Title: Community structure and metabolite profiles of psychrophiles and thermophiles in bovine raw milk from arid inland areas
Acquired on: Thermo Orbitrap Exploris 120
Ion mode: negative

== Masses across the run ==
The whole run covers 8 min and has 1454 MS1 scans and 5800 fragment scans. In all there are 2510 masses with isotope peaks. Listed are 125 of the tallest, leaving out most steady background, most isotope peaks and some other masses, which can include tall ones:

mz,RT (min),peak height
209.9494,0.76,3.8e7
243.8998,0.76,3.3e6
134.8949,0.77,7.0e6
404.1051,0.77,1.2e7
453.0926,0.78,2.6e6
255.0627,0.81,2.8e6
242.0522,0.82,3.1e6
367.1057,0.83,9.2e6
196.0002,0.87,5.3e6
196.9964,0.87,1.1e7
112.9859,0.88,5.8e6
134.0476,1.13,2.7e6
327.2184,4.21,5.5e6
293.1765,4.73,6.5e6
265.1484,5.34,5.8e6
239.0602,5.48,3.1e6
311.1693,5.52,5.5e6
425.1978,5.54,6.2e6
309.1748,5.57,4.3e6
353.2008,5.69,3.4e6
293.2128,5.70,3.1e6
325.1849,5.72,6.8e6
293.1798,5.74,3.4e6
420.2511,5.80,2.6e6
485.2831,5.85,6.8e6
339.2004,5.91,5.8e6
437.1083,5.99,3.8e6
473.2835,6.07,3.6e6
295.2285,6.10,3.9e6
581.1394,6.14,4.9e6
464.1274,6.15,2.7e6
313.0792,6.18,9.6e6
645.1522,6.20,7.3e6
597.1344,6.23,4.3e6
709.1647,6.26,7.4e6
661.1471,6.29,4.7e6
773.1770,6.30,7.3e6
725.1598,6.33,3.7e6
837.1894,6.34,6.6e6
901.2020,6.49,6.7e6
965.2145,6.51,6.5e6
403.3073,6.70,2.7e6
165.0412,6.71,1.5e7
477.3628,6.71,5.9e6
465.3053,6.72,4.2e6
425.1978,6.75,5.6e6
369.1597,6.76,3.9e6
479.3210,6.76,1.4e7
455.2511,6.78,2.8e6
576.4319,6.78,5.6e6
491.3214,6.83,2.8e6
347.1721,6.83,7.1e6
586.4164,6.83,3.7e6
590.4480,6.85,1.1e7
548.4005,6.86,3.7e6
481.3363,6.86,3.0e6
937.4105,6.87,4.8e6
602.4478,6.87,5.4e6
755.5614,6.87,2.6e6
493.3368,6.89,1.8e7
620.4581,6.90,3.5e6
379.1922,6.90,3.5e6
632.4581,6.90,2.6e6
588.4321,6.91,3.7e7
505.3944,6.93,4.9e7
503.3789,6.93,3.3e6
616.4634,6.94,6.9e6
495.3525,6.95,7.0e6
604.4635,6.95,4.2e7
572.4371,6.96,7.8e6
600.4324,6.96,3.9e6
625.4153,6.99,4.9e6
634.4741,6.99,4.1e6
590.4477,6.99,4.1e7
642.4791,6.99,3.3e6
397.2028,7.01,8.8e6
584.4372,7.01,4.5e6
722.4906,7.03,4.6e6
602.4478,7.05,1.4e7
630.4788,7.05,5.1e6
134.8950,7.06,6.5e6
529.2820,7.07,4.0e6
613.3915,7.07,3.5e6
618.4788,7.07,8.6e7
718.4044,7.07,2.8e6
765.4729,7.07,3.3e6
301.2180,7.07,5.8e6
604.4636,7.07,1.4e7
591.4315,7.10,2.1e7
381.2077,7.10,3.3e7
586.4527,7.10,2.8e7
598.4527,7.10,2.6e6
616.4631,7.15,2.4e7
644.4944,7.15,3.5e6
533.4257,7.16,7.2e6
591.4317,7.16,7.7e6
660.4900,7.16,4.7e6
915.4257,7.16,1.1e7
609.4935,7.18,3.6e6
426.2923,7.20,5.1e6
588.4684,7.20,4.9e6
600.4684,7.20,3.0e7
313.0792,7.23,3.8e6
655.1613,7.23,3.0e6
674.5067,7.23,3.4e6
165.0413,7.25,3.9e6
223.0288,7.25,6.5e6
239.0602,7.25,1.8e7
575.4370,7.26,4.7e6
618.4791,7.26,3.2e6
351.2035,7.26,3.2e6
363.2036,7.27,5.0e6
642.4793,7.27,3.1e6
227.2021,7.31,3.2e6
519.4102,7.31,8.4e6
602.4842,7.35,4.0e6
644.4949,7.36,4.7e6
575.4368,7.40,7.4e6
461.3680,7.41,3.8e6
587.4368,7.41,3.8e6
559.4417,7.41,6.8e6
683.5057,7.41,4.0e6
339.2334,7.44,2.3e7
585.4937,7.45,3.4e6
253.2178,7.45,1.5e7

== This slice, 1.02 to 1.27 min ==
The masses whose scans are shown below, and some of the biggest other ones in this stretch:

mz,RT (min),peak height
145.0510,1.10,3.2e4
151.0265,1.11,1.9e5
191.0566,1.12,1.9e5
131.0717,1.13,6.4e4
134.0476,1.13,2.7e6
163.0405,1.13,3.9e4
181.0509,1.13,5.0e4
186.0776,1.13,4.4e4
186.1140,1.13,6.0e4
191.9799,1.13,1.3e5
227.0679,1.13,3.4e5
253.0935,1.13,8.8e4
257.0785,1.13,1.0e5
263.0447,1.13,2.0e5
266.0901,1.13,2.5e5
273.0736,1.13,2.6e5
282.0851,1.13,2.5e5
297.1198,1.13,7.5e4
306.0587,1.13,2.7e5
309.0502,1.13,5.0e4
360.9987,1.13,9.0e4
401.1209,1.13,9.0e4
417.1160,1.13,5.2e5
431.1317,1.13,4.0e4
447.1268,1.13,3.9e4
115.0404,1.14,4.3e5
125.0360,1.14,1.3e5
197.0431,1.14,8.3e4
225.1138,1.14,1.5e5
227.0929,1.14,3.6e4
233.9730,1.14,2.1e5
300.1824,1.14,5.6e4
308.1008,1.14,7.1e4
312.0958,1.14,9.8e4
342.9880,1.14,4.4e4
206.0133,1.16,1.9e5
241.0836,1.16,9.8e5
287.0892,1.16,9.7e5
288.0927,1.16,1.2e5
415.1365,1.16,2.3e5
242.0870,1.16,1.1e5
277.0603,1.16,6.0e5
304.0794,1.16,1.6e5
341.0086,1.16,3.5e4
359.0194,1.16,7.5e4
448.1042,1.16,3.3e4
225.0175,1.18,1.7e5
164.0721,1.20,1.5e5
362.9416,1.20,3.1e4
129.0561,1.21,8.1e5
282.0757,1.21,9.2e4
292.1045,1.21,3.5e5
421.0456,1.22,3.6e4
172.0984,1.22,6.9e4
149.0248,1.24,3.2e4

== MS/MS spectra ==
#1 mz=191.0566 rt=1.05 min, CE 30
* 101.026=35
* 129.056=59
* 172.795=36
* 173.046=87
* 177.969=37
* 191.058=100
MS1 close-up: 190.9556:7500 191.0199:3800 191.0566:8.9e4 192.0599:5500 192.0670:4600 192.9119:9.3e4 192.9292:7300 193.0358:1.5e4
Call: Ion formula C7H11O6-; adduct and structure open.
Fragment ions: 101.026 C4H5O3-; 129.056 C6H9O3-; 173.046 C7H9O5-; 191.058 C7H11O6- precursor

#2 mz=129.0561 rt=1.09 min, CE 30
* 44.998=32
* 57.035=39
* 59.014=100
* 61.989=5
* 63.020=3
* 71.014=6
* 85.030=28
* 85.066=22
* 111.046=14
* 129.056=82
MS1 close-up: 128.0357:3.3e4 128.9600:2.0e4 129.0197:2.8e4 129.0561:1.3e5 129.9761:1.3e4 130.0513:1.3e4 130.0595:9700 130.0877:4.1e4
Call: Ion formula C6H9O3-; adduct and structure open.
Fragment ions: 44.998 CHO2-; 57.035 C3H5O-; 59.014 C2H3O2-; 71.014 C3H3O2-; 85.030 C4H5O2-; 85.066 C5H9O-; 111.046 C6H7O2-; 129.056 C6H9O3- precursor

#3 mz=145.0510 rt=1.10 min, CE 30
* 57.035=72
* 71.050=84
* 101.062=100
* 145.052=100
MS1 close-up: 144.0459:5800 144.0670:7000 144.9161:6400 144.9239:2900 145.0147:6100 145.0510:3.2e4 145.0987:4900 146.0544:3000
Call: Ion formula C6H9O4-; adduct and structure open.
Fragment ions: 57.035 C3H5O-; 71.050 C4H7O-; 101.062 C5H9O2-; 145.052 C6H9O4- precursor

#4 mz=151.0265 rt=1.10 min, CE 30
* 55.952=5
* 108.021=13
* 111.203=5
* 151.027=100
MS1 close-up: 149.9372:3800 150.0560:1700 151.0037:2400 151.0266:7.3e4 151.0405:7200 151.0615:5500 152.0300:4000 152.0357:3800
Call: Ion formula C5H3N4O2-; adduct and structure open. Possibly formed in the source.
Fragment ions: 108.021 C4H2N3O-; 151.027 C5H3N4O2- precursor

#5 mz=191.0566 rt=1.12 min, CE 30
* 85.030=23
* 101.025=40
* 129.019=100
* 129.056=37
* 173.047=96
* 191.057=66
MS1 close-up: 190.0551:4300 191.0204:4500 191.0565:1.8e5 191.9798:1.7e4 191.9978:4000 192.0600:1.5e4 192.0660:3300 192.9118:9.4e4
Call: Ion formula C7H11O6-; adduct and structure open.
Fragment ions: 85.030 C4H5O2-; 101.025 C4H5O3-; 129.019 C5H5O4-; 129.056 C6H9O3-; 173.047 C7H9O5-; 191.057 C7H11O6- precursor

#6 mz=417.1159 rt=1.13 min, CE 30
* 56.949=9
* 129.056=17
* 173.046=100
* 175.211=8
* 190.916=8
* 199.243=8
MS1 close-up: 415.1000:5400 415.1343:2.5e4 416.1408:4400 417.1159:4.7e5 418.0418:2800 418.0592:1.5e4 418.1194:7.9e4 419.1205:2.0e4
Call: Formula candidates: C16H21N2O11-, score 0.40. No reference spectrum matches.

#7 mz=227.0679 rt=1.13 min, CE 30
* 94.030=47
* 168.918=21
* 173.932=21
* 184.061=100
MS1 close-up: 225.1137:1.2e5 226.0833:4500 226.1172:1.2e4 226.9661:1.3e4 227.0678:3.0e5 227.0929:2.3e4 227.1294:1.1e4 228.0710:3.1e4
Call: Likely deoxyuridine, O=c1ccn(C2CC(O)C(CO)O2)c(=O)[nH]1 or a close isomer (C9H12N2O5, [M-H]-).
Structure candidates for C9H12N2O5 [M-H]-, most likely first: 48% deoxyuridine, O=c1ccn(C2CC(O)C(CO)O2)c(=O)[nH]1; 11% O=c1ccn(C2COC(CO)C2O)c(=O)[nH]1; 41% none of these
Fragment ions: 94.030 C5H4NO-; 184.061 C8H10NO4-

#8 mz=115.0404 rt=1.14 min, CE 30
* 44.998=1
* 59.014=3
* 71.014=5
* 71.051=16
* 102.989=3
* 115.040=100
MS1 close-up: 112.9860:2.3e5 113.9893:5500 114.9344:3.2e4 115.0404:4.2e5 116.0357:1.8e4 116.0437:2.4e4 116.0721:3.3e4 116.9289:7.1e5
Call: Likely formula C5H8O3 ([M-H]-, ion C5H7O3-).
Structure candidates for C5H8O3 [M-H]-, most likely first: 36% Levulinic acid, CC(=O)CCC(=O)O; 6% 2-methyloxetane-3-carboxylic acid, CC1OCC1C(=O)O; 58% none of these
Fragment ions: 44.998 CHO2-; 59.014 C2H3O2-; 71.014 C3H3O2-; 71.051 C4H7O-; 115.040 C5H7O3- precursor

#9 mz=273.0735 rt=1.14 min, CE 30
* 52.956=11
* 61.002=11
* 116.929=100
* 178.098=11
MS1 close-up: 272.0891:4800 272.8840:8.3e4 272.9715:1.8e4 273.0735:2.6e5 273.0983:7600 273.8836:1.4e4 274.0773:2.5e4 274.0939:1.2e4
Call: Appears at about the same time as scan 7, and together they fit one molecule, C9H12N2O5, as [M-H]- there and [M+HCOO]- here. So this ion is probably C10H13N2O7-.

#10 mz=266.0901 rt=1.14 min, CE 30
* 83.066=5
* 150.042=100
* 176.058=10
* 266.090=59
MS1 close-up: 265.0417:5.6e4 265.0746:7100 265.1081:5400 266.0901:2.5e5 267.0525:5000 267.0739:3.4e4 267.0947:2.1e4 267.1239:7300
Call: Tentatively 2'-Deoxyguanosine, N=c1nc(O)c2ncn(C3CC(O)C(CO)O3)c2[nH]1 or a related isomer (C10H13N5O4, [M-H]-).
Structure candidates for C10H13N5O4 [M-H]-, most likely first: 41% 2'-Deoxyguanosine, N=c1nc(O)c2ncn(C3CC(O)C(CO)O3)c2[nH]1; 13% Nc1nc(=O)c2ncn(C3OC(CO)CC3O)c2[nH]1; 6% 5-[6-(hydroxyamino)purin-9-yl]-2-(hydroxymethyl)oxolan-3-ol, OCC1OC(n2cnc3c(NO)ncnc32)CC1O; 5% Oxetanocin G, N=c1nc(O)c2ncn(C3OC(CO)C3CO)c2[nH]1; 4% Nc1nc(=O)[nH]c2c1ncn2C1CC(O)C(CO)O1; 31% none of these
Fragment ions: 150.042 C5H4N5O-; 176.058 C7H6N5O-; 266.090 C10H12N5O4- precursor

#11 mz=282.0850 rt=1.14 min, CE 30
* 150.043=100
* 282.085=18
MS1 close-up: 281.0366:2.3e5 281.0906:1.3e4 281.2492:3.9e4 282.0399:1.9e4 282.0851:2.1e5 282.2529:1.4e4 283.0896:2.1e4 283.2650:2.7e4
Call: Tentatively Guanosine, Nc1nc2c(ncn2C2OC(CO)C(O)C2O)c(=O)[nH]1 (C10H13N5O5, [M-H]-).
Structure candidates for C10H13N5O5 [M-H]-, most likely first: 65% Guanosine, Nc1nc2c(ncn2C2OC(CO)C(O)C2O)c(=O)[nH]1; 6% Crotonoside, Nc1nc(O)nc2c1ncn2C1OC(CO)C(O)C1O; 29% none of these
Fragment ions: 150.043 C5H4N5O-; 282.085 C10H12N5O5- precursor

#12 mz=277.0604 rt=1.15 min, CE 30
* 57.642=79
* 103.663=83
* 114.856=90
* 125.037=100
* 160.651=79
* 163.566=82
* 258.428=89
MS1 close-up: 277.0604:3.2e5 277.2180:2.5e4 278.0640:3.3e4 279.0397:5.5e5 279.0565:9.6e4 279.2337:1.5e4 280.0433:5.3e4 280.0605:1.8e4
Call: Ion formula C10H14ClN2O5-; adduct and structure open. Another ion of the same compound would help confirm this.

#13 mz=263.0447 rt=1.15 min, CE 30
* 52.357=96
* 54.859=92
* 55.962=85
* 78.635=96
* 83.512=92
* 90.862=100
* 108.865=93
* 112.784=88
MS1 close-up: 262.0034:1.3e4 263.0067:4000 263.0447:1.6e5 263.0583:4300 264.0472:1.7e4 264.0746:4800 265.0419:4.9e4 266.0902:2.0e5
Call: Elutes with scan 7, and the two masses fit one molecule, C9H12N2O5, as [M-H]- there and [M+Cl]- here. So this ion is probably C9H12ClN2O5-.

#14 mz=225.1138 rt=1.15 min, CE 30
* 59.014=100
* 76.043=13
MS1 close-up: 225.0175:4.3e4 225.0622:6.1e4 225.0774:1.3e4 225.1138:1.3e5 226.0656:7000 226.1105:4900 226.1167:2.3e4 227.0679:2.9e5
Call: Likely formula C12H18O4 ([M-H]-, ion C12H17O4-). This scan alone may not settle the call.
Structure candidates for C12H18O4 [M-H]-, most likely first: 33% 12-hydroxyjasmonic acid, O=C(O)CC1CCC(=O)C1CC=CCCO; 5% 4'-hydroxyjasmonic acid, CC(O)C=CCC1C(=O)CCC1CC(=O)O; 62% none of these
Fragment ions: 59.014 C2H3O2-

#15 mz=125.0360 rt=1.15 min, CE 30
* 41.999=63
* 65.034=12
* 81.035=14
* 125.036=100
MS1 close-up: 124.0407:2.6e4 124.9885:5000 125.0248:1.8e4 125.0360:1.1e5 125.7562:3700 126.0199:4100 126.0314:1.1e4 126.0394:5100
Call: Likely formula C5H6N2O2 ([M-H]-, ion C5H5N2O2-).
Structure candidates for C5H6N2O2 [M-H]-, most likely first: 30% Thymine, Cc1cnc(O)nc1O; 70% none of these
Fragment ions: 41.999 CNO-; 125.036 C5H5N2O2- precursor

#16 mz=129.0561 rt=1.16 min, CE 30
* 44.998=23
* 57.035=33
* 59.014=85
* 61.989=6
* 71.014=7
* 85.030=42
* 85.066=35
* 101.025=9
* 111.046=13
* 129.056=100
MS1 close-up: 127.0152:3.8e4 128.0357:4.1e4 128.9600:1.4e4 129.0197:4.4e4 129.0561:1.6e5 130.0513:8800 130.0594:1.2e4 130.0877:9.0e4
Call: Ion formula C6H9O3-; adduct and structure open.
Fragment ions: 44.998 CHO2-; 57.035 C3H5O-; 59.014 C2H3O2-; 71.014 C3H3O2-; 85.030 C4H5O2-; 85.066 C5H9O-; 101.025 C4H5O3-; 111.046 C6H7O2-; 129.056 C6H9O3- precursor

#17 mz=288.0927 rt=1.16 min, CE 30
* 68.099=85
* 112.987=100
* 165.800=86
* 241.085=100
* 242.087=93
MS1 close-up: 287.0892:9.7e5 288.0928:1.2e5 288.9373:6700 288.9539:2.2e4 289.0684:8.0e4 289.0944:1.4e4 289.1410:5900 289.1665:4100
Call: Ion formula C11H15N2O7-; adduct and structure open. The selected precursor is its M+1 isotope peak.

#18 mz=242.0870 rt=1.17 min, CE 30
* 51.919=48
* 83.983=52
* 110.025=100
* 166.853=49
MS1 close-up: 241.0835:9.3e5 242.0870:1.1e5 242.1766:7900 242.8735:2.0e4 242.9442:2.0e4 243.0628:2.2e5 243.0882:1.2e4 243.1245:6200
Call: Ion formula C10H13N2O5-; adduct and structure open. The selected precursor is its M+1 isotope peak.

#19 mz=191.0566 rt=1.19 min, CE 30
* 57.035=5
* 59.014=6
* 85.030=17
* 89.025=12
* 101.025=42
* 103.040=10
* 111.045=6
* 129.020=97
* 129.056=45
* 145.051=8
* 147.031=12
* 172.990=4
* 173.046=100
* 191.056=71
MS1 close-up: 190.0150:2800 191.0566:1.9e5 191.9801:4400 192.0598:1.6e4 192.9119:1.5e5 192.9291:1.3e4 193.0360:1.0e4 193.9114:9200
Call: Ion formula C7H11O6-; adduct and structure open.
Fragment ions: 57.035 C3H5O-; 59.014 C2H3O2-; 85.030 C4H5O2-; 89.025 C3H5O3-; 101.025 C4H5O3-; 103.040 C4H7O3-; 111.045 C6H7O2-; 129.020 C5H5O4-; 129.056 C6H9O3-; 145.051 C6H9O4-; 147.031 C5H7O5-; 173.046 C7H9O5-; 191.056 C7H11O6- precursor

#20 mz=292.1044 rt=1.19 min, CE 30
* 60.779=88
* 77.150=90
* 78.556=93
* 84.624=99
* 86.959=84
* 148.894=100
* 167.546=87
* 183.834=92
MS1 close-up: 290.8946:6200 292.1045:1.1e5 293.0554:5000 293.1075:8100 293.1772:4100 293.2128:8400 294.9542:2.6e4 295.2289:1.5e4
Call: Ion formula probably C11H18NO8-. Some main peaks are unassigned, so the spectrum may be mixed.

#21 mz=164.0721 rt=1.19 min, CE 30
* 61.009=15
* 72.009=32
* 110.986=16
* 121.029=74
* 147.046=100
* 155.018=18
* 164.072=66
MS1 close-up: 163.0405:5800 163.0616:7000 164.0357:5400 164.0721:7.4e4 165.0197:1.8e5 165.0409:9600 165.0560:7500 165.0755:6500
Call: C9H11NO2, seen as [M-H]-; assigned to Phenylalanine, NC(Cc1ccccc1)C(=O)O.
Structure candidates for C9H11NO2 [M-H]-, most likely first: 93% Phenylalanine, NC(Cc1ccccc1)C(=O)O; 7% none of these
Fragment ions: 72.009 C2H2NO2-; 121.029 C7H5O2-; 147.046 C9H7O2-; 164.072 C9H10NO2- precursor

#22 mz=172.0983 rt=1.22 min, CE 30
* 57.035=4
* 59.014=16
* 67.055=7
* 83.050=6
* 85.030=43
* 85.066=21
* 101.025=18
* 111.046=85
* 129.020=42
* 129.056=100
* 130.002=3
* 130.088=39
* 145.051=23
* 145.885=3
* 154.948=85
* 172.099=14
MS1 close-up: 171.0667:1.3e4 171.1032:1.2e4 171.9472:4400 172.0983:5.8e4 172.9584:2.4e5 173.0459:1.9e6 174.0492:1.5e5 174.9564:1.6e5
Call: Likely formula C8H15NO3 ([M-H]-, ion C8H14NO3-).
Fragment ions: 57.035 C3H5O-; 59.014 C2H3O2-; 67.055 C5H7-; 83.050 C5H7O-; 85.030 C4H5O2-; 85.066 C5H9O-; 101.025 C4H5O3-; 111.046 C6H7O2-; 129.056 C6H9O3-; 130.088 C6H12NO2-; 172.099 C8H14NO3- precursor

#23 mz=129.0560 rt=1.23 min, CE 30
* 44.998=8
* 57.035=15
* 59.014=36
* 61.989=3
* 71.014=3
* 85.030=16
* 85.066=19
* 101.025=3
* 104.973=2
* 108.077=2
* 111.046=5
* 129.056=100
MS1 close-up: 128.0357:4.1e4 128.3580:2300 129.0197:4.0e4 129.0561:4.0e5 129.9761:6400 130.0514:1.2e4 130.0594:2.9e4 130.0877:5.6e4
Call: Ion formula C6H9O3-; adduct and structure open.
Fragment ions: 44.998 CHO2-; 57.035 C3H5O-; 59.014 C2H3O2-; 71.014 C3H3O2-; 85.030 C4H5O2-; 85.066 C5H9O-; 101.025 C4H5O3-; 111.046 C6H7O2-; 129.056 C6H9O3- precursor

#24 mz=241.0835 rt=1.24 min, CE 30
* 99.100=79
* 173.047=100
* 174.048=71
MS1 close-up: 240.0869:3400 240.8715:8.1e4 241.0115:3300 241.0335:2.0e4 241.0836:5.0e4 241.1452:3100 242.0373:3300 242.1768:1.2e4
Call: Appears at about the same time as scan 12, and together they fit one molecule, C10H14N2O5, as [M+Cl]- there and [M-H]- here. The ion is then C10H13N2O5-.

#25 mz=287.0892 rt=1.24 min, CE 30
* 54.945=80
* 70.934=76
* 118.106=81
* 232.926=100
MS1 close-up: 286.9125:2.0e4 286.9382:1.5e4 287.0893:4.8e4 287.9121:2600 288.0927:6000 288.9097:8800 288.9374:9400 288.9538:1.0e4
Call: Elutes with scan 12, and together they fit one molecule, C10H14N2O5, as [M+Cl]- there and [M+HCOO]- here. That would make the ion C11H15N2O7-.

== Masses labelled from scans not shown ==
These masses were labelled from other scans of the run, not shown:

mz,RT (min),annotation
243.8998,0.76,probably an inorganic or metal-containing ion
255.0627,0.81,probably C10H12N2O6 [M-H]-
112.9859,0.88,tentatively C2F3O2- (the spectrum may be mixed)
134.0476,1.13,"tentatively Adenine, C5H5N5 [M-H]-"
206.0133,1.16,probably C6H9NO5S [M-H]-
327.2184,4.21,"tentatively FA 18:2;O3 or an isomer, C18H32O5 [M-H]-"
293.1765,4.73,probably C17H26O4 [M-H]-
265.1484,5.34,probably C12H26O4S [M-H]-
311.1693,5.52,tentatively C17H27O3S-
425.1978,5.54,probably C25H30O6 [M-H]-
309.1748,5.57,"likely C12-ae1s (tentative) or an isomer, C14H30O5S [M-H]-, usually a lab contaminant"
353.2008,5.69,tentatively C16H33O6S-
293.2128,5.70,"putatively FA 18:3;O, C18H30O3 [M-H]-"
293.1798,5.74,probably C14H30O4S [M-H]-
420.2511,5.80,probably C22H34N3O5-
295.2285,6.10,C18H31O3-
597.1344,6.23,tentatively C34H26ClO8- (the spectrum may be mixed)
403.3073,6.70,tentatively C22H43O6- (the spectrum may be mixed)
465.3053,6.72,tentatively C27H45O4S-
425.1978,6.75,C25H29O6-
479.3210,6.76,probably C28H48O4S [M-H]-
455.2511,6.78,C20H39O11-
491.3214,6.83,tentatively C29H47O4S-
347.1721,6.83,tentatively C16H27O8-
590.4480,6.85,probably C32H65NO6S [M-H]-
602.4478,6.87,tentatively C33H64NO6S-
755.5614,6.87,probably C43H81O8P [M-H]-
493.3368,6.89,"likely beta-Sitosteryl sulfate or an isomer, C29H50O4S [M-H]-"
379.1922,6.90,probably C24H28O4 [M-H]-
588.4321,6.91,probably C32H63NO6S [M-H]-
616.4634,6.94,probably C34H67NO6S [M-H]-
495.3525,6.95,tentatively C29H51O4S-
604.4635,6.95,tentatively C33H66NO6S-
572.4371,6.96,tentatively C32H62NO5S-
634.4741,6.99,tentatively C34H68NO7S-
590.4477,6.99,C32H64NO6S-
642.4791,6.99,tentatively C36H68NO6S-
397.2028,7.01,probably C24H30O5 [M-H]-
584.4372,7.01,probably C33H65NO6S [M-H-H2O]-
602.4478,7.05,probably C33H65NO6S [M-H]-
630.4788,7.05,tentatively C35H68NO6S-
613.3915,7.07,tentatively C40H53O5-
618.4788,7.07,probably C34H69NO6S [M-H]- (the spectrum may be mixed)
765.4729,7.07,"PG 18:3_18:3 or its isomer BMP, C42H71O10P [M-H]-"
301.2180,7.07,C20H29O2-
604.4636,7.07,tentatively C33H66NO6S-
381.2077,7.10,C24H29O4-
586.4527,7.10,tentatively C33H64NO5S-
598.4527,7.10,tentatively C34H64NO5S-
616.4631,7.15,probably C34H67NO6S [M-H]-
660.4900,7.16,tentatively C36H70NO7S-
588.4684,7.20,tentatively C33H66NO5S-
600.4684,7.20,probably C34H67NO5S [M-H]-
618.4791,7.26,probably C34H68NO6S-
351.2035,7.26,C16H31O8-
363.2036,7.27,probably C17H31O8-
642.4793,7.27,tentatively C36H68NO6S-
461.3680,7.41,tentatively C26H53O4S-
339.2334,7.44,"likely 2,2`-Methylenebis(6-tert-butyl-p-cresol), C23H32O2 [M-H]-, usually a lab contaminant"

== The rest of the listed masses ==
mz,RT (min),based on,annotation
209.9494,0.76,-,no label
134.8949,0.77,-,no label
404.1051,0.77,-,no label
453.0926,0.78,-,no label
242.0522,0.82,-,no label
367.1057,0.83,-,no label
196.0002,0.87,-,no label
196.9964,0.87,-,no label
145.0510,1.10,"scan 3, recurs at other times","C6H9O4- (perhaps background, or a peak's tail)"
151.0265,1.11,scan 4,probably C5H3N4O2-
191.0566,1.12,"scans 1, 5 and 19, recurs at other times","C7H11O6- (perhaps background, or a peak's tail)"
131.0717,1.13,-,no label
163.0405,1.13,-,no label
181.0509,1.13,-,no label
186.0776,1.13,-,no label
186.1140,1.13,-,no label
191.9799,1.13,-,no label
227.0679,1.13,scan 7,"likely deoxyuridine or an isomer, C9H12N2O5 [M-H]-"
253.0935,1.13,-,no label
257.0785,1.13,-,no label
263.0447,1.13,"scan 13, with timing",probably [M+Cl]- of the molecule that gives 227.0679 (likely deoxyuridine or an isomer)
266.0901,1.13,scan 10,"tentatively 2'-Deoxyguanosine or an isomer, C10H13N5O4 [M-H]-"
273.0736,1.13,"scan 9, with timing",probably [M+HCOO]- of the molecule that gives 227.0679 (likely deoxyuridine or an isomer)
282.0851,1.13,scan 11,"tentatively Guanosine, C10H13N5O5 [M-H]-"
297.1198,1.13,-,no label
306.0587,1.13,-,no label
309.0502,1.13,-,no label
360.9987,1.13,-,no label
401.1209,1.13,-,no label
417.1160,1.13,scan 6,no label
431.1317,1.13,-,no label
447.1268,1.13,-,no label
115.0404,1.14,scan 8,probably C5H8O3 [M-H]-
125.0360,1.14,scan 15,probably C5H6N2O2 [M-H]-
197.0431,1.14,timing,probably [M+NO3]- of the molecule that gives 134.0476 (tentatively Adenine)
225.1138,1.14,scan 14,probably C12H18O4 [M-H]-
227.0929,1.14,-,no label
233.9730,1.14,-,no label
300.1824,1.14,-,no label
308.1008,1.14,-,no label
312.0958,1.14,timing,probably [M+HCOO]- of the molecule that gives 266.0901 (tentatively 2'-Deoxyguanosine or an isomer)
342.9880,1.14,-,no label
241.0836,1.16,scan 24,"tentatively C10H13N2O5- (the spectrum may be mixed), which with 287.0892, 277.0603 and 304.0794 fits [M-H]- of C10H14N2O5"
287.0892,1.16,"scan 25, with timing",probably [M+HCOO]- of the molecule that gives 241.0836 (tentatively C10H14N2O5)
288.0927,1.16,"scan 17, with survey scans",probably an isotope peak of 287.0892
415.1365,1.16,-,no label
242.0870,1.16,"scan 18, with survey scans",probably an isotope peak of 241.0836
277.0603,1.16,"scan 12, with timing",probably [M+Cl]- of the molecule that gives 241.0836 (tentatively C10H14N2O5)
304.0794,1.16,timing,probably [M+NO3]- of the molecule that gives 241.0836 (tentatively C10H14N2O5)
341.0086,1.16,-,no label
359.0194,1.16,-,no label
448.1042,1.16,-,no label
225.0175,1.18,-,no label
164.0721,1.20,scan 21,"Phenylalanine, C9H11NO2 [M-H]-"
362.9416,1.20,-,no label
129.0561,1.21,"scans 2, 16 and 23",C6H9O3-
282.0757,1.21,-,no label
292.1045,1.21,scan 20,tentatively C11H18NO8- (the spectrum may be mixed)
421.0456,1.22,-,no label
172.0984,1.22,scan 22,probably C8H15NO3 [M-H]-
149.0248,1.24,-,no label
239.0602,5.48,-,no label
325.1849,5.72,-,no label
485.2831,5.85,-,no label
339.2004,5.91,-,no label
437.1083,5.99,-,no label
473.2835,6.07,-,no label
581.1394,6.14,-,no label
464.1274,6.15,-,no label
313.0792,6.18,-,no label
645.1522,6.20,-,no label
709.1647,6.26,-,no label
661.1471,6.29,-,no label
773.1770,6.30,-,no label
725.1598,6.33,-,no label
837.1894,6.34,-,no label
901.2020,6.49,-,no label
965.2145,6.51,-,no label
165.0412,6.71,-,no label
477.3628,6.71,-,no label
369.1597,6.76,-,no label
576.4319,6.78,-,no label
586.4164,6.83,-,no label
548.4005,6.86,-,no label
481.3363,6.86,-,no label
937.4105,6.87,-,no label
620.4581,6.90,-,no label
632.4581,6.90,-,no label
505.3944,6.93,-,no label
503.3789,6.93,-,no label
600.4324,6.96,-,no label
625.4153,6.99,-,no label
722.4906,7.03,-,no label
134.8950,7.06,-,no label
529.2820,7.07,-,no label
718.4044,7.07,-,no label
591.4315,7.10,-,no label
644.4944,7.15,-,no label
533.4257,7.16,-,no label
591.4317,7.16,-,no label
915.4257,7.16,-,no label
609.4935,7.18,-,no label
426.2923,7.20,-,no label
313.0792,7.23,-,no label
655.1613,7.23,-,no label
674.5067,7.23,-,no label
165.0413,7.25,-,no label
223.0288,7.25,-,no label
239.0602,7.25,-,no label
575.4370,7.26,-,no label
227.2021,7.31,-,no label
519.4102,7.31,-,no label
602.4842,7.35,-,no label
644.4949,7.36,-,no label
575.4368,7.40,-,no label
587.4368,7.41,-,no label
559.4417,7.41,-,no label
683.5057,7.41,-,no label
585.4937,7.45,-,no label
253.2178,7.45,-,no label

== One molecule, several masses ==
- At 1.13 min, 3 masses probably come from one molecule, likely deoxyuridine or an isomer (C9H12N2O5): 227.0679 [M-H]-, 273.0736 [M+HCOO]- and 263.0447 [M+Cl]-.
- At 1.13 min, 2 masses probably come from one molecule, tentatively 2'-Deoxyguanosine or an isomer (C10H13N5O4): 266.0901 [M-H]- and 312.0958 [M+HCOO]-.
- At 1.13 min, 2 masses probably come from one molecule, tentatively Adenine (C5H5N5): 134.0476 [M-H]- and 197.0431 [M+NO3]-.
- At 1.16 min, 4 masses probably come from one molecule, C10H14N2O5: 241.0836 [M-H]-, 287.0892 [M+HCOO]-, 277.0603 [M+Cl]- and 304.0794 [M+NO3]-.